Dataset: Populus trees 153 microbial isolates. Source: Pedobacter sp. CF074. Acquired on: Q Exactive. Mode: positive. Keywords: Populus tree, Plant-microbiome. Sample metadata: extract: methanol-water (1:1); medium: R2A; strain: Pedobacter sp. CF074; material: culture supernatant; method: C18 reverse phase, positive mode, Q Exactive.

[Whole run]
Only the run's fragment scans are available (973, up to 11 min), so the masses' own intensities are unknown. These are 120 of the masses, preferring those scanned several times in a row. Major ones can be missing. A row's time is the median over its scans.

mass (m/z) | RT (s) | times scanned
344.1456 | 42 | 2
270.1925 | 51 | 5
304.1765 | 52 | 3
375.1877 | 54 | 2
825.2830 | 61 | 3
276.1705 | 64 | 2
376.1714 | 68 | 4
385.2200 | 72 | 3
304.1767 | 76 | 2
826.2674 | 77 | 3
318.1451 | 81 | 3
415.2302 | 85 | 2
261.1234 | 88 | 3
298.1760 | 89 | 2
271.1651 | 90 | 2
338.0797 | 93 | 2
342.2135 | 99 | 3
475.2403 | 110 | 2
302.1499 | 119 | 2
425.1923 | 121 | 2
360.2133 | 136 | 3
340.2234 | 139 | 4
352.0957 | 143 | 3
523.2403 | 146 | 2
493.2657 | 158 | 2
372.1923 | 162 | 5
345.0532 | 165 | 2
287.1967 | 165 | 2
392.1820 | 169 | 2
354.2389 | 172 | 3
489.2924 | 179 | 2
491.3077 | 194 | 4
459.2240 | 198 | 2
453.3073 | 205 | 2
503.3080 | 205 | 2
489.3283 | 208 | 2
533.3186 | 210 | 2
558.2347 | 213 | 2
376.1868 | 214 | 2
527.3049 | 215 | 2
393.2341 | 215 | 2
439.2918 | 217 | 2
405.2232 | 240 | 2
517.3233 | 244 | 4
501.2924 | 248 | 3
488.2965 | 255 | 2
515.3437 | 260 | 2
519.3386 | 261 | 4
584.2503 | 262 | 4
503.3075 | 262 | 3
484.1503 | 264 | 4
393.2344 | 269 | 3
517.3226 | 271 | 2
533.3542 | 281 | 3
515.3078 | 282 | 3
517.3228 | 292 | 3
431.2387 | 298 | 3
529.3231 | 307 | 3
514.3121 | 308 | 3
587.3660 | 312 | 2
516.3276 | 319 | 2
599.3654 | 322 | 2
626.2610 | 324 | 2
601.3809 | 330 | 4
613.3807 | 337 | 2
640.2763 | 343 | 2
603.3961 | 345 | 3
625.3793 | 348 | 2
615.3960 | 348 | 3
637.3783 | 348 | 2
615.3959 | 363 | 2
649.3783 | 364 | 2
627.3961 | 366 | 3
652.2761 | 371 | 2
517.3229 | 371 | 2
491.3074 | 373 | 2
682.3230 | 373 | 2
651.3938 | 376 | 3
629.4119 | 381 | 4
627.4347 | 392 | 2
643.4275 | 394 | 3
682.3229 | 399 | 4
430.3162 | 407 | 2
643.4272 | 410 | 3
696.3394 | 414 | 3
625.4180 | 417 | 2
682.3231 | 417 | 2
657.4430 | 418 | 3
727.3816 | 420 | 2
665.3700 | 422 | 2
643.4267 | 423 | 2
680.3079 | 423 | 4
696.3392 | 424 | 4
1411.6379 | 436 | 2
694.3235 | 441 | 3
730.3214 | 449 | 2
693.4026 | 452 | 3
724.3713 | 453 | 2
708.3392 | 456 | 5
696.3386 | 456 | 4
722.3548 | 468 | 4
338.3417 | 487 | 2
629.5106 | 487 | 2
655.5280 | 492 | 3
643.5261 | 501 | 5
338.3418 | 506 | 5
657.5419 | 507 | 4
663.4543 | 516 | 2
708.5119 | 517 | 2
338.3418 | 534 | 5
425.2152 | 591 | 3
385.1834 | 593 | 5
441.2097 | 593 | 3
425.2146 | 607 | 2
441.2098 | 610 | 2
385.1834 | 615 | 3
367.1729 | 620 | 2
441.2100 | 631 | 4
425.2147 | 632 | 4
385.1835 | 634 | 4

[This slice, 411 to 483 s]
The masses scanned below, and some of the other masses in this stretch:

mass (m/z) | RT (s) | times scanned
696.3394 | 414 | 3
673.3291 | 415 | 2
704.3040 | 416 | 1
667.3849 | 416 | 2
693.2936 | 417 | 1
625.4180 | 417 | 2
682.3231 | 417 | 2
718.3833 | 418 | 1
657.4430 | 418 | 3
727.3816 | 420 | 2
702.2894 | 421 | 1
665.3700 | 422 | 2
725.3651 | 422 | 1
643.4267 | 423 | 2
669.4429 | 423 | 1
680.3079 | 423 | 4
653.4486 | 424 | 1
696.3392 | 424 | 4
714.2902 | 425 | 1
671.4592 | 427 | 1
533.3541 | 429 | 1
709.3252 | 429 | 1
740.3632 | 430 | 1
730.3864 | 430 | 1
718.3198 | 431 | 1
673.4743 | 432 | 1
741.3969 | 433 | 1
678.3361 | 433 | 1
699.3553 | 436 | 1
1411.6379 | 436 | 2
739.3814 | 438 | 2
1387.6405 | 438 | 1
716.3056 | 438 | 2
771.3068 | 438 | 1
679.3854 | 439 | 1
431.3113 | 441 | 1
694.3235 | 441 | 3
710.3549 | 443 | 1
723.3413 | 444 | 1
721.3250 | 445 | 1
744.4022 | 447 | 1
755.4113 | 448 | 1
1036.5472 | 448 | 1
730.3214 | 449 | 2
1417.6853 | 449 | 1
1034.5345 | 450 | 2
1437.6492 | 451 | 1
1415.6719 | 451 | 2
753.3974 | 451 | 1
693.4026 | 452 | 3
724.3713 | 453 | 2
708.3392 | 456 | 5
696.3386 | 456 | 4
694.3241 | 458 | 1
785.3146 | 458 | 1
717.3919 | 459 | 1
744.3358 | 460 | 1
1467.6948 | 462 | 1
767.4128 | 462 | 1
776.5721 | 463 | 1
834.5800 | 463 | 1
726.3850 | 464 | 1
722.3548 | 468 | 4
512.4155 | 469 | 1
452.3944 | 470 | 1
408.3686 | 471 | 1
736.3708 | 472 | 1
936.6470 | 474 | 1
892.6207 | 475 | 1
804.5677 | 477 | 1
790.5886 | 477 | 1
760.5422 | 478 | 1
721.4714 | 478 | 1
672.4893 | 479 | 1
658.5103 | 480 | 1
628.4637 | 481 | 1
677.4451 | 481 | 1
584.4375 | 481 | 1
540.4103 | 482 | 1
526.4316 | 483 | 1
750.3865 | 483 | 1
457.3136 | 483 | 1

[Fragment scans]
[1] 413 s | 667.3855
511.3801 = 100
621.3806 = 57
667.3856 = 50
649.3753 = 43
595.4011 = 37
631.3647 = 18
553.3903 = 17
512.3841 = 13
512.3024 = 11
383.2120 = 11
Neutral losses: H2O to 649.3753, 2 H2O to 631.3647, CH2O2 to 621.3806. No confident formula. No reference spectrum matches.

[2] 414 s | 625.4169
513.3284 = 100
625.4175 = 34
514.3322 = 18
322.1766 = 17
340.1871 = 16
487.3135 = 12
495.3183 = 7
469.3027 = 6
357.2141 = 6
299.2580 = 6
Best ion formula, uncertain: C32H57N4O8+.
Assigned peaks: 299.2580: C18H35O3+; 322.1766: C16H24N3O4+; 340.1871: C16H26N3O5+; 357.2141: C16H29N4O5+; 469.3027: C23H41N4O6+; 487.3135: C23H43N4O7+; 495.3183: C25H43N4O6+; 513.3284: C25H45N4O7+; 625.4175: C32H57N4O8+ (precursor)

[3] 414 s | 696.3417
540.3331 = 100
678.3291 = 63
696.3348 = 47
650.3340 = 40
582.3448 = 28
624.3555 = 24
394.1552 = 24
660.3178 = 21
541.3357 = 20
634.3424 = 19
Neutral losses: H2O to 678.3291. Candidate ion formulas, none certain: C42H47N3NaO5+ 0.20. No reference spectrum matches.

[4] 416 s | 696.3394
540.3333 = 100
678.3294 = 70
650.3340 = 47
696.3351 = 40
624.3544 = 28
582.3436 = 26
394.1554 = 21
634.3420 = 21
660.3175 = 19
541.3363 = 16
Neutral losses: H2O to 678.3294, 2 H2O to 660.3175, CH2O2 to 650.3340. No confident formula. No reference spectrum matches.

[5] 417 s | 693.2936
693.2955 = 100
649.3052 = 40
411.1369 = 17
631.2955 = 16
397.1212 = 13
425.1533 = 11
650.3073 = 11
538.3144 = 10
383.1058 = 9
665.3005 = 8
Neutral losses: CO to 665.3005, CO2 to 649.3052. No confident formula. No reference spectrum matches.

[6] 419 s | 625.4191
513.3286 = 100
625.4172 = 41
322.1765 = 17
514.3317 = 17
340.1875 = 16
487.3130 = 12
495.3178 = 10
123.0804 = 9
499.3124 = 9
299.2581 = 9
Best ion formula, uncertain: C32H57N4O8+.
Assigned peaks: 123.0804: C8H11O+; 299.2581: C18H35O3+; 322.1765: C16H24N3O4+; 340.1875: C16H26N3O5+; 487.3130: C23H43N4O7+; 495.3178: C25H43N4O6+; 499.3124: C24H43N4O7+; 513.3286: C25H45N4O7+; 625.4172: C32H57N4O8+ (precursor)

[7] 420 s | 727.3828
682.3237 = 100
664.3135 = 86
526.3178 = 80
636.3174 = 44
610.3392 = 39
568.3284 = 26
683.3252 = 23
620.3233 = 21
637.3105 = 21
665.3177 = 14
Neutral losses: C2H7N to 682.3237, C3H9NO2 to 636.3174. No confident formula. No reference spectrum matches.

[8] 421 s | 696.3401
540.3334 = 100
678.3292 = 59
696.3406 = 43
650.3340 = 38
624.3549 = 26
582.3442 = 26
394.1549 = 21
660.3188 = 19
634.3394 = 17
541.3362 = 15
Neutral losses: H2O to 678.3292, 2 H2O to 660.3188, CH2O2 to 650.3340. No confident formula. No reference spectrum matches.

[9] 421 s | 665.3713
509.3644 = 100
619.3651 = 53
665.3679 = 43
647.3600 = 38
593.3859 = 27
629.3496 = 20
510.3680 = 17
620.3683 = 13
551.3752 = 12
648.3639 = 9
Neutral losses: H2O to 647.3600, 2 H2O to 629.3496, CH2O2 to 619.3651. No confident formula. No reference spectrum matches.

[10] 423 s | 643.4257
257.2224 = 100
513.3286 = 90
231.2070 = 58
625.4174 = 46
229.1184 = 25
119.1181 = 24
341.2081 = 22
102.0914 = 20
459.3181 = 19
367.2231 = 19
C32H59N4O9+; most likely C32H58N4O9 as [M+H]+. No structure assigned. Likely class: Fatty Acyls.
Assigned peaks: 102.0914: C5H12NO+; 119.1181: C5H15N2O+; 229.1184: C10H17N2O4+; 231.2070: C12H27N2O2+; 257.2224: C14H29N2O2+; 341.2081: C17H29N2O5+; 367.2231: C19H31N2O5+; 459.3181: C22H43N4O6+; 513.3286: C25H45N4O7+; 625.4174: C32H57N4O8+ loss of H2O

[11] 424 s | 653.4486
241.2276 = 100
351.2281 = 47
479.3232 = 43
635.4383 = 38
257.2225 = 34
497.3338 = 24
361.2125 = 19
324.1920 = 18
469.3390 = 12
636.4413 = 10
Best ion formula, uncertain: C34H61N4O8+.
Assigned peaks: 241.2276: C14H29N2O+; 257.2225: C14H29N2O2+; 324.1920: C16H26N3O4+; 351.2281: C19H31N2O4+; 361.2125: C20H29N2O4+; 469.3390: C24H45N4O5+; 479.3232: C25H43N4O5+; 497.3338: C25H45N4O6+; 635.4383: C34H59N4O7+ loss of H2O

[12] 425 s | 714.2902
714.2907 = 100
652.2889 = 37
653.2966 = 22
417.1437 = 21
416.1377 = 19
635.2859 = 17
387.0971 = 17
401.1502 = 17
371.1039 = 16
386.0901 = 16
Formula only (level 4): C33H40FN7O10, [M+H]+.
Assigned peaks: 386.0901: C17H13FN5O5+; 387.0971: C22H15N2O5+; 417.1437: C24H21N2O5+; 652.2889: C32H39FN7O7+ loss of CH2O3; 653.2966: C32H40FN7O7+•; 714.2907: C33H41FN7O10+ (precursor)

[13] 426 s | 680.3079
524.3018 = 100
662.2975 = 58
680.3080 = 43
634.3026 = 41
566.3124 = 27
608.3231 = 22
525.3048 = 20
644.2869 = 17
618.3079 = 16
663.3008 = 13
Neutral losses: H2O to 662.2975, 2 H2O to 644.2869, CH2O2 to 634.3026. Candidate ion formulas, none certain: C37H45F2N3O5P+ 0.50. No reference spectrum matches.

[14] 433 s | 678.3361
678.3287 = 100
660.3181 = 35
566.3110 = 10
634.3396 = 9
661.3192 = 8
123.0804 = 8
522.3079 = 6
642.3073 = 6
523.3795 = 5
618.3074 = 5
Small ions: 123.0804 C8H11O+. No confident formula. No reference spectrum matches.

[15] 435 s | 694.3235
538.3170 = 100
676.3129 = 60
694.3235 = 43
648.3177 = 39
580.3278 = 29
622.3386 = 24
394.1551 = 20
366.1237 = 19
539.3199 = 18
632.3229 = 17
Neutral losses: H2O to 676.3129, CH2O2 to 648.3177. Candidate ion formulas, none certain: C38H47F2N3O5P+ 0.50. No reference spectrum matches.

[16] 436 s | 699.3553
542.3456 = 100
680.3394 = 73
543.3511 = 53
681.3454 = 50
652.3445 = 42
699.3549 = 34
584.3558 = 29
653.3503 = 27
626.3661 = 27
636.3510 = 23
Neutral losses: H2O to 681.3454, CH2O2 to 653.3503. Candidate ion formulas, none certain: C38H50F3N4O3S+ 0.08. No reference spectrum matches.

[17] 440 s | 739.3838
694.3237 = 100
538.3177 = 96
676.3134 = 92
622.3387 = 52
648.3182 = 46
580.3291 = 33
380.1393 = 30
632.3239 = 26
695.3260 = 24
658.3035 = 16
Neutral losses: C2H7N to 694.3237, C3H9NO2 to 648.3182. No confident formula. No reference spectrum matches.

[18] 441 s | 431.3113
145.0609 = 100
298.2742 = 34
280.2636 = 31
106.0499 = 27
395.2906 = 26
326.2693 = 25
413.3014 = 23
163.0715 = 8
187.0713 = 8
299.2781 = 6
C22H43N2O6+; most likely C22H42N2O6 as [M+H]+. No structure assigned. Likely class: Carboxylic acids and derivatives.
Assigned peaks: 106.0499: C3H8NO3+; 145.0609: C5H9N2O3+; 163.0715: C5H11N2O4+; 187.0713: C7H11N2O4+; 280.2636: C18H34NO+; 298.2742: C18H36NO2+; 326.2693: C19H36NO3+; 395.2906: C22H39N2O4+ loss of 2 H2O; 413.3014: C22H41N2O5+ loss of H2O

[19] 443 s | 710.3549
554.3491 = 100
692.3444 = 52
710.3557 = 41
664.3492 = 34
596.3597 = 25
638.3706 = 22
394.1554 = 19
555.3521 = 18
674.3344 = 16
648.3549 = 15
Level 4: C41H48FN5O3S | [M+H]+.
Assigned peaks: 596.3597: C36H46N5O3+; 638.3706: C39H49FN5S+ loss of C2O3; 648.3549: C40H47FN5S+ loss of CH2O3; 664.3492: C40H47FN5OS+ loss of CH2O2; 674.3344: C41H45FN5OS+ loss of 2 H2O; 692.3444: C41H47FN5O2S+ loss of H2O; 710.3557: C41H49FN5O3S+ (precursor)

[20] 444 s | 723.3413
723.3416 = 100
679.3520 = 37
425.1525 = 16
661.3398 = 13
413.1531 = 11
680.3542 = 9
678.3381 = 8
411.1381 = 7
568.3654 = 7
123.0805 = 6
Best formula C39H43FN8O5 as [M+H]+; not identified further.
Assigned peaks: 123.0805: C8H11O+; 661.3398: C38H42FN8O2+ loss of CH2O3; 678.3381: C38H44N7O5+ loss of CFN; 679.3520: C38H44FN8O3+ loss of CO2; 723.3416: C39H44FN8O5+ (precursor)

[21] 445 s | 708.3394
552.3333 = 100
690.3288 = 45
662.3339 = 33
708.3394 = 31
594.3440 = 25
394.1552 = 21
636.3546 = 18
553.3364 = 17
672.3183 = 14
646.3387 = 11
Neutral losses: H2O to 690.3288, 2 H2O to 672.3183, CH2O2 to 662.3339. Candidate ion formulas, none certain: C40H49ClF2N3O4+ 0.70. If right, neutral C40H48ClF2N3O4, [M+H]+. Under C40H49ClF2N3O4+: assigned product ions: 690.3288 C40H47ClF2N3O3+, 672.3183 C40H45ClF2N3O2+, 662.3339 C39H47ClF2N3O2+, 636.3546 C38H49ClF2N3O+. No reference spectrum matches.

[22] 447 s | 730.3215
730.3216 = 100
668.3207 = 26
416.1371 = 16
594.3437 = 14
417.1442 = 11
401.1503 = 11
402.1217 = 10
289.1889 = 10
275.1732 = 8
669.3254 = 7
No confident formula. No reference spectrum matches.

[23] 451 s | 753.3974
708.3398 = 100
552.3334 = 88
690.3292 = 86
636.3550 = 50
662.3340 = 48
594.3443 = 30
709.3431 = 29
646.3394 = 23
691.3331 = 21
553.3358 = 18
Neutral losses: C2H7N to 708.3398, C3H9NO2 to 662.3340. No confident formula. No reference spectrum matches.

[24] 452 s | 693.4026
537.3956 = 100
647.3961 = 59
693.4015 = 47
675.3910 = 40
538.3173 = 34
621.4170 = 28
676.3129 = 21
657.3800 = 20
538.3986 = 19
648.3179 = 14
Neutral losses: H2O to 675.3910, 2 H2O to 657.3800, CH2O2 to 647.3961. No confident formula. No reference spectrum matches.

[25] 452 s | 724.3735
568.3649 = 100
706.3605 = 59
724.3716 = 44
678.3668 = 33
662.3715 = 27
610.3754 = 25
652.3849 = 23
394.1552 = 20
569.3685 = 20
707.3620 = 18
Neutral losses: CH2O2 to 678.3668. No confident formula. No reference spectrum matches.

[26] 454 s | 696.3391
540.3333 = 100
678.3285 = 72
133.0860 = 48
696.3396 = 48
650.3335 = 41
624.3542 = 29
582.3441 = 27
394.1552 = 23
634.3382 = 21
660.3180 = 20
Neutral losses: H2O to 678.3285, 2 H2O to 660.3180, CH2O2 to 650.3335. Small ions: 133.0860 C6H13O3+. No confident formula. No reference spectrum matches.

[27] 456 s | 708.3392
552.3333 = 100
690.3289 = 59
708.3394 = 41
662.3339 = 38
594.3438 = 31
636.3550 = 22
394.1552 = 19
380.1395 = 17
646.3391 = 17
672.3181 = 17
Neutral losses: H2O to 690.3289, 2 H2O to 672.3181, CH2O2 to 662.3339. No confident formula. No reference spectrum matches.

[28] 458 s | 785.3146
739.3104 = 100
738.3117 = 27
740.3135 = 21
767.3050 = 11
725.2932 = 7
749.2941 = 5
Neutral losses: H2O to 767.3050, CH2O2 to 739.3104. No confident formula. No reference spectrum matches.

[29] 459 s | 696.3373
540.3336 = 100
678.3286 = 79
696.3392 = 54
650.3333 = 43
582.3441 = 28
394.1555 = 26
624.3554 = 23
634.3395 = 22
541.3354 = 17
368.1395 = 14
Neutral losses: CH2O2 to 650.3333. No confident formula. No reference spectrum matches.

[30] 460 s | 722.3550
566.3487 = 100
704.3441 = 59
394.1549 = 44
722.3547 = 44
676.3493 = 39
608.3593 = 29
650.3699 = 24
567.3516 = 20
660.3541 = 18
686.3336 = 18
Neutral losses: H2O to 704.3441, 2 H2O to 686.3336, CH2O2 to 676.3493. No confident formula. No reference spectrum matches.

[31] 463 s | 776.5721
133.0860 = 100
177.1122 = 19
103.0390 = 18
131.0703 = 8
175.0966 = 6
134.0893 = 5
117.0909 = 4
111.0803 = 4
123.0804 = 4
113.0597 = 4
Best ion formula, uncertain: C38H82NO14+.
Assigned peaks: 103.0390: C4H7O3+; 117.0909: C6H13O2+; 131.0703: C6H11O3+; 133.0860: C6H13O3+; 175.0966: C8H15O4+; 177.1122: C8H17O4+
Candidates for C38H78O14 [M+NH4]+, with the chance of each: CCCCCCCCCCCCOCCOCCOCCOCCOCCOCCOCCOCCOCCOCCOCCOCCOCCO, p=0.33; none of these, p=0.67

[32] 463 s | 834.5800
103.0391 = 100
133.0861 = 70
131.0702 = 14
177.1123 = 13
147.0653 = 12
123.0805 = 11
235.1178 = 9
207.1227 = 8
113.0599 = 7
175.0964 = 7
Small ions: 147.0653 C6H11O4+, 133.0861 C6H13O3+, 131.0702 C6H11O3+, 123.0805 C8H11O+, 113.0599 C6H9O2+, 103.0391 C4H7O3+. No confident formula. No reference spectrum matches.

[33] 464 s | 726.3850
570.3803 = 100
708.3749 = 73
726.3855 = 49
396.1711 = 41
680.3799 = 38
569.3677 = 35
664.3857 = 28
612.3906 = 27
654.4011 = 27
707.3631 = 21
Neutral losses: H2O to 708.3749, CH2O2 to 680.3799. No confident formula. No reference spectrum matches.

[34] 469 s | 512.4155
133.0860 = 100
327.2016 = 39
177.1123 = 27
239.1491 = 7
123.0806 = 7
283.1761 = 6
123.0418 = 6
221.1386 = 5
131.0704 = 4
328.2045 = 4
C26H58NO8+; most likely C26H54O8 as [M+NH4]+. No structure assigned. Likely class: Organooxygen compounds.
Assigned peaks: 123.0806: C8H11O+; 131.0704: C6H11O3+; 133.0860: C6H13O3+; 177.1123: C8H17O4+; 221.1386: C10H21O5+; 239.1491: C10H23O6+; 283.1761: C12H27O7+; 327.2016: C14H31O8+
Candidates for C26H54O8 [M+NH4]+, with the chance of each: Dodecylheptaglycol, CCCCCCCCCCCCOCCOCCOCCOCCOCCOCCOCCO, p=0.38; CCCCCCCCCCC(C)OCCOCCOCCOCCOCCOCCOCCO (in silico), p=0.04; CCCCCCCC(CCCC)OCCOCCOCCOCCOCCOCCOCCO, p=0.04; none of these, p=0.54

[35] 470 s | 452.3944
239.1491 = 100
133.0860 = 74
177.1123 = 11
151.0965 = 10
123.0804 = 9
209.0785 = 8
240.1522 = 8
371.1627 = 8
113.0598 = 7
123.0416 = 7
C24H54NO6+; most likely C24H50O6 as [M+NH4]+. No structure assigned.
Assigned peaks: 113.0598: C6H9O2+; 123.0804: C8H11O+; 151.0965: C6H15O4+; 239.1491: C10H23O6+

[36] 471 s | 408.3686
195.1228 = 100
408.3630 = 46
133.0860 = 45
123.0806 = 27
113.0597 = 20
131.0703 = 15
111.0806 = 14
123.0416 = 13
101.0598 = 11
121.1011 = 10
Tentatively 2-[2-[2-(2-tetradecoxyethoxy)ethoxy]ethoxy]ethanol, CCCCCCCCCCCCCCOCCOCCOCCOCCO or a related isomer (C22H46O5, [M+NH4]+).
Assigned peaks: 101.0598: C5H9O2+; 111.0806: C7H11O+; 113.0597: C6H9O2+; 121.1011: C9H13+; 123.0806: C8H11O+; 131.0703: C6H11O3+; 195.1228: C8H19O5+

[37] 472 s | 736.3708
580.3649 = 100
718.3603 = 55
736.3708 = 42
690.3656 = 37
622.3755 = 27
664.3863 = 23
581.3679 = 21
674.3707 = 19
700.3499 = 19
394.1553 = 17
C42H50N5O7+; most likely C42H49N5O7 as [M+H]+. No structure assigned.
Assigned peaks: 394.1553: C25H20N3O2+; 580.3649: C36H46N5O2+; 622.3755: C38H48N5O3+; 664.3863: C40H50N5O4+ loss of C2O3; 674.3707: C41H48N5O4+ loss of CH2O3; 690.3656: C41H48N5O5+ loss of CH2O2; 700.3499: C42H46N5O5+ loss of 2 H2O; 718.3603: C42H48N5O6+ loss of H2O; 736.3708: C42H50N5O7+ (precursor)

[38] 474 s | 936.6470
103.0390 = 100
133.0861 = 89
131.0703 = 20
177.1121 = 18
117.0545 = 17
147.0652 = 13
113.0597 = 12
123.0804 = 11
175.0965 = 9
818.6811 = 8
Small ions: 147.0652 C6H11O4+, 133.0861 C6H13O3+, 131.0703 C6H11O3+, 123.0804 C8H11O+, 117.0545 C5H9O3+, 113.0597 C6H9O2+, 103.0390 C4H7O3+. No confident formula. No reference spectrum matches.

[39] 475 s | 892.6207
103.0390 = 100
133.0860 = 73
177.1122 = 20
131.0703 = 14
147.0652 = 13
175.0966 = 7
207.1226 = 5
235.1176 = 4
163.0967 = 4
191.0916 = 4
Best ion formula, uncertain: C43H90NO17+.
Assigned peaks: 103.0390: C4H7O3+; 131.0703: C6H11O3+; 133.0860: C6H13O3+; 147.0652: C6H11O4+; 175.0966: C8H15O4+; 177.1122: C8H17O4+; 207.1226: C9H19O5+; 235.1176: C10H19O6+

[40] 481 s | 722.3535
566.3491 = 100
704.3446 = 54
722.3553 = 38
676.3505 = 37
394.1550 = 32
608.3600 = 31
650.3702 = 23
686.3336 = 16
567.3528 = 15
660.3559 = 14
C41H51ClF2N3O4+ fits the precursor's mass; [M+H]+ of C41H50ClF2N3O4. Structure not assigned.
Assigned peaks: 650.3702: C39H51ClF2N3O+ loss of C2O3; 660.3559: C39H51ClN3O4+ loss of C2F2; 676.3505: C40H49ClF2N3O2+ loss of CH2O2; 686.3336: C41H47ClF2N3O2+ loss of 2 H2O; 704.3446: C41H49ClF2N3O3+ loss of H2O; 722.3553: C41H51ClF2N3O4+ (precursor)

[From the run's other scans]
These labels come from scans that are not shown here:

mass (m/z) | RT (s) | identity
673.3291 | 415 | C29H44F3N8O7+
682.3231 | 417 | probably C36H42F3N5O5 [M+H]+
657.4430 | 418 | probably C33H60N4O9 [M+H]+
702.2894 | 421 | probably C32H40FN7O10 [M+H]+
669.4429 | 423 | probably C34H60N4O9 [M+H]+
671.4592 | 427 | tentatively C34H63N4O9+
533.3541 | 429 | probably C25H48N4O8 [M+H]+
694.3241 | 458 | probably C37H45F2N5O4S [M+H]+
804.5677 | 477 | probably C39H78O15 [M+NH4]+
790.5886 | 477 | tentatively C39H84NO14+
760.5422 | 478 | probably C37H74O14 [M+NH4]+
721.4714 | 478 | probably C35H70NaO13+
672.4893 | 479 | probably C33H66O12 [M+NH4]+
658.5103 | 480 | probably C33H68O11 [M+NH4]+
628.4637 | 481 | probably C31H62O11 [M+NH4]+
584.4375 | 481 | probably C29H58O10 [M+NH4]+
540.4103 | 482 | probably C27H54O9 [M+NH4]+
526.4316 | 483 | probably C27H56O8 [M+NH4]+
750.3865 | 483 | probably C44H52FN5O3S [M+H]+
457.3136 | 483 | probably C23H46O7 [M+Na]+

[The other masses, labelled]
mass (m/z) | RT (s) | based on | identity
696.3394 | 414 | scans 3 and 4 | unknown
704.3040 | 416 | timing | probably [M+Na]+ of the molecule that gives 682.3231 (C36H42F3N5O5)
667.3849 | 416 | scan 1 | unknown
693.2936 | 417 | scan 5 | unknown
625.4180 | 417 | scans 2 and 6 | tentatively C32H57N4O8+
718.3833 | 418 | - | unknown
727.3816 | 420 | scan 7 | unknown
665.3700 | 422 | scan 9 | unknown
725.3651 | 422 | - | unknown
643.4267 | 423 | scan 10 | probably C32H58N4O9 [M+H]+
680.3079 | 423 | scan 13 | unknown
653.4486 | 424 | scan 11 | tentatively C34H61N4O8+
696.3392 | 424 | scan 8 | unknown
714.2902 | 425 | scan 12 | probably C33H40FN7O10 [M+H]+
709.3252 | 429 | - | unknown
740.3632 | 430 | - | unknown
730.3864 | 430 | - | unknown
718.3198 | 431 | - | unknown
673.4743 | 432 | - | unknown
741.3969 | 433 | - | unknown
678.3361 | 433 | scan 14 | unknown
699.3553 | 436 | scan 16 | unknown
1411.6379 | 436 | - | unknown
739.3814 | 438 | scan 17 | unknown
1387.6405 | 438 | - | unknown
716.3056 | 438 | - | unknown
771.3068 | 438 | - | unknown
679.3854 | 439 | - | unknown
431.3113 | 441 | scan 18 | probably C22H42N2O6 [M+H]+
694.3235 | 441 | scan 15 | unknown
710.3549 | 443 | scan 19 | probably C41H48FN5O3S [M+H]+
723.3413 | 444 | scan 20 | probably C39H43FN8O5 [M+H]+
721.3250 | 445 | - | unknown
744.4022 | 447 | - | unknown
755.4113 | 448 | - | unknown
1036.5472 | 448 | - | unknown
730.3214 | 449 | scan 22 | unknown
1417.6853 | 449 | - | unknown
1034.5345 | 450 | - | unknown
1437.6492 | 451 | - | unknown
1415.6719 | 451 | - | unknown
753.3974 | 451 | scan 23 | unknown
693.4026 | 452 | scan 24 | unknown
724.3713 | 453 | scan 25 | unknown
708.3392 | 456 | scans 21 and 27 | unknown
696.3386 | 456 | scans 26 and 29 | unknown
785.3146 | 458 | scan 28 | unknown
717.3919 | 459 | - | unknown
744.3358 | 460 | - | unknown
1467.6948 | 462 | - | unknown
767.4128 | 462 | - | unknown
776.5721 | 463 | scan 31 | tentatively C38H82NO14+
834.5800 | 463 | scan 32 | unknown
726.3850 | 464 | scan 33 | unknown
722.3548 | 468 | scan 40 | probably C41H50ClF2N3O4 [M+H]+
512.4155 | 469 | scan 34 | probably C26H54O8 [M+NH4]+
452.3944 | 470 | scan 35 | probably C24H50O6 [M+NH4]+
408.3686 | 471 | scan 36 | tentatively 2-[2-[2-(2-tetradecoxyethoxy)ethoxy]ethoxy]ethanol or an isomer, C22H46O5 [M+NH4]+, usually a lab contaminant
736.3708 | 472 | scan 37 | probably C42H49N5O7 [M+H]+
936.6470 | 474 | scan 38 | unknown
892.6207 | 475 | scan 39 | tentatively C43H90NO17+
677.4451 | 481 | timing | probably [M+Na]+ of the molecule that gives 672.4893 (C33H66O12)

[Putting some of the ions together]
- At 417 s, 2 masses probably come from one molecule, C36H42F3N5O5: 682.3231 [M+H]+ and 704.3040 [M+Na]+.
- At 479 s, 2 masses probably come from one molecule, C33H66O12: 672.4893 [M+NH4]+ and 677.4451 [M+Na]+.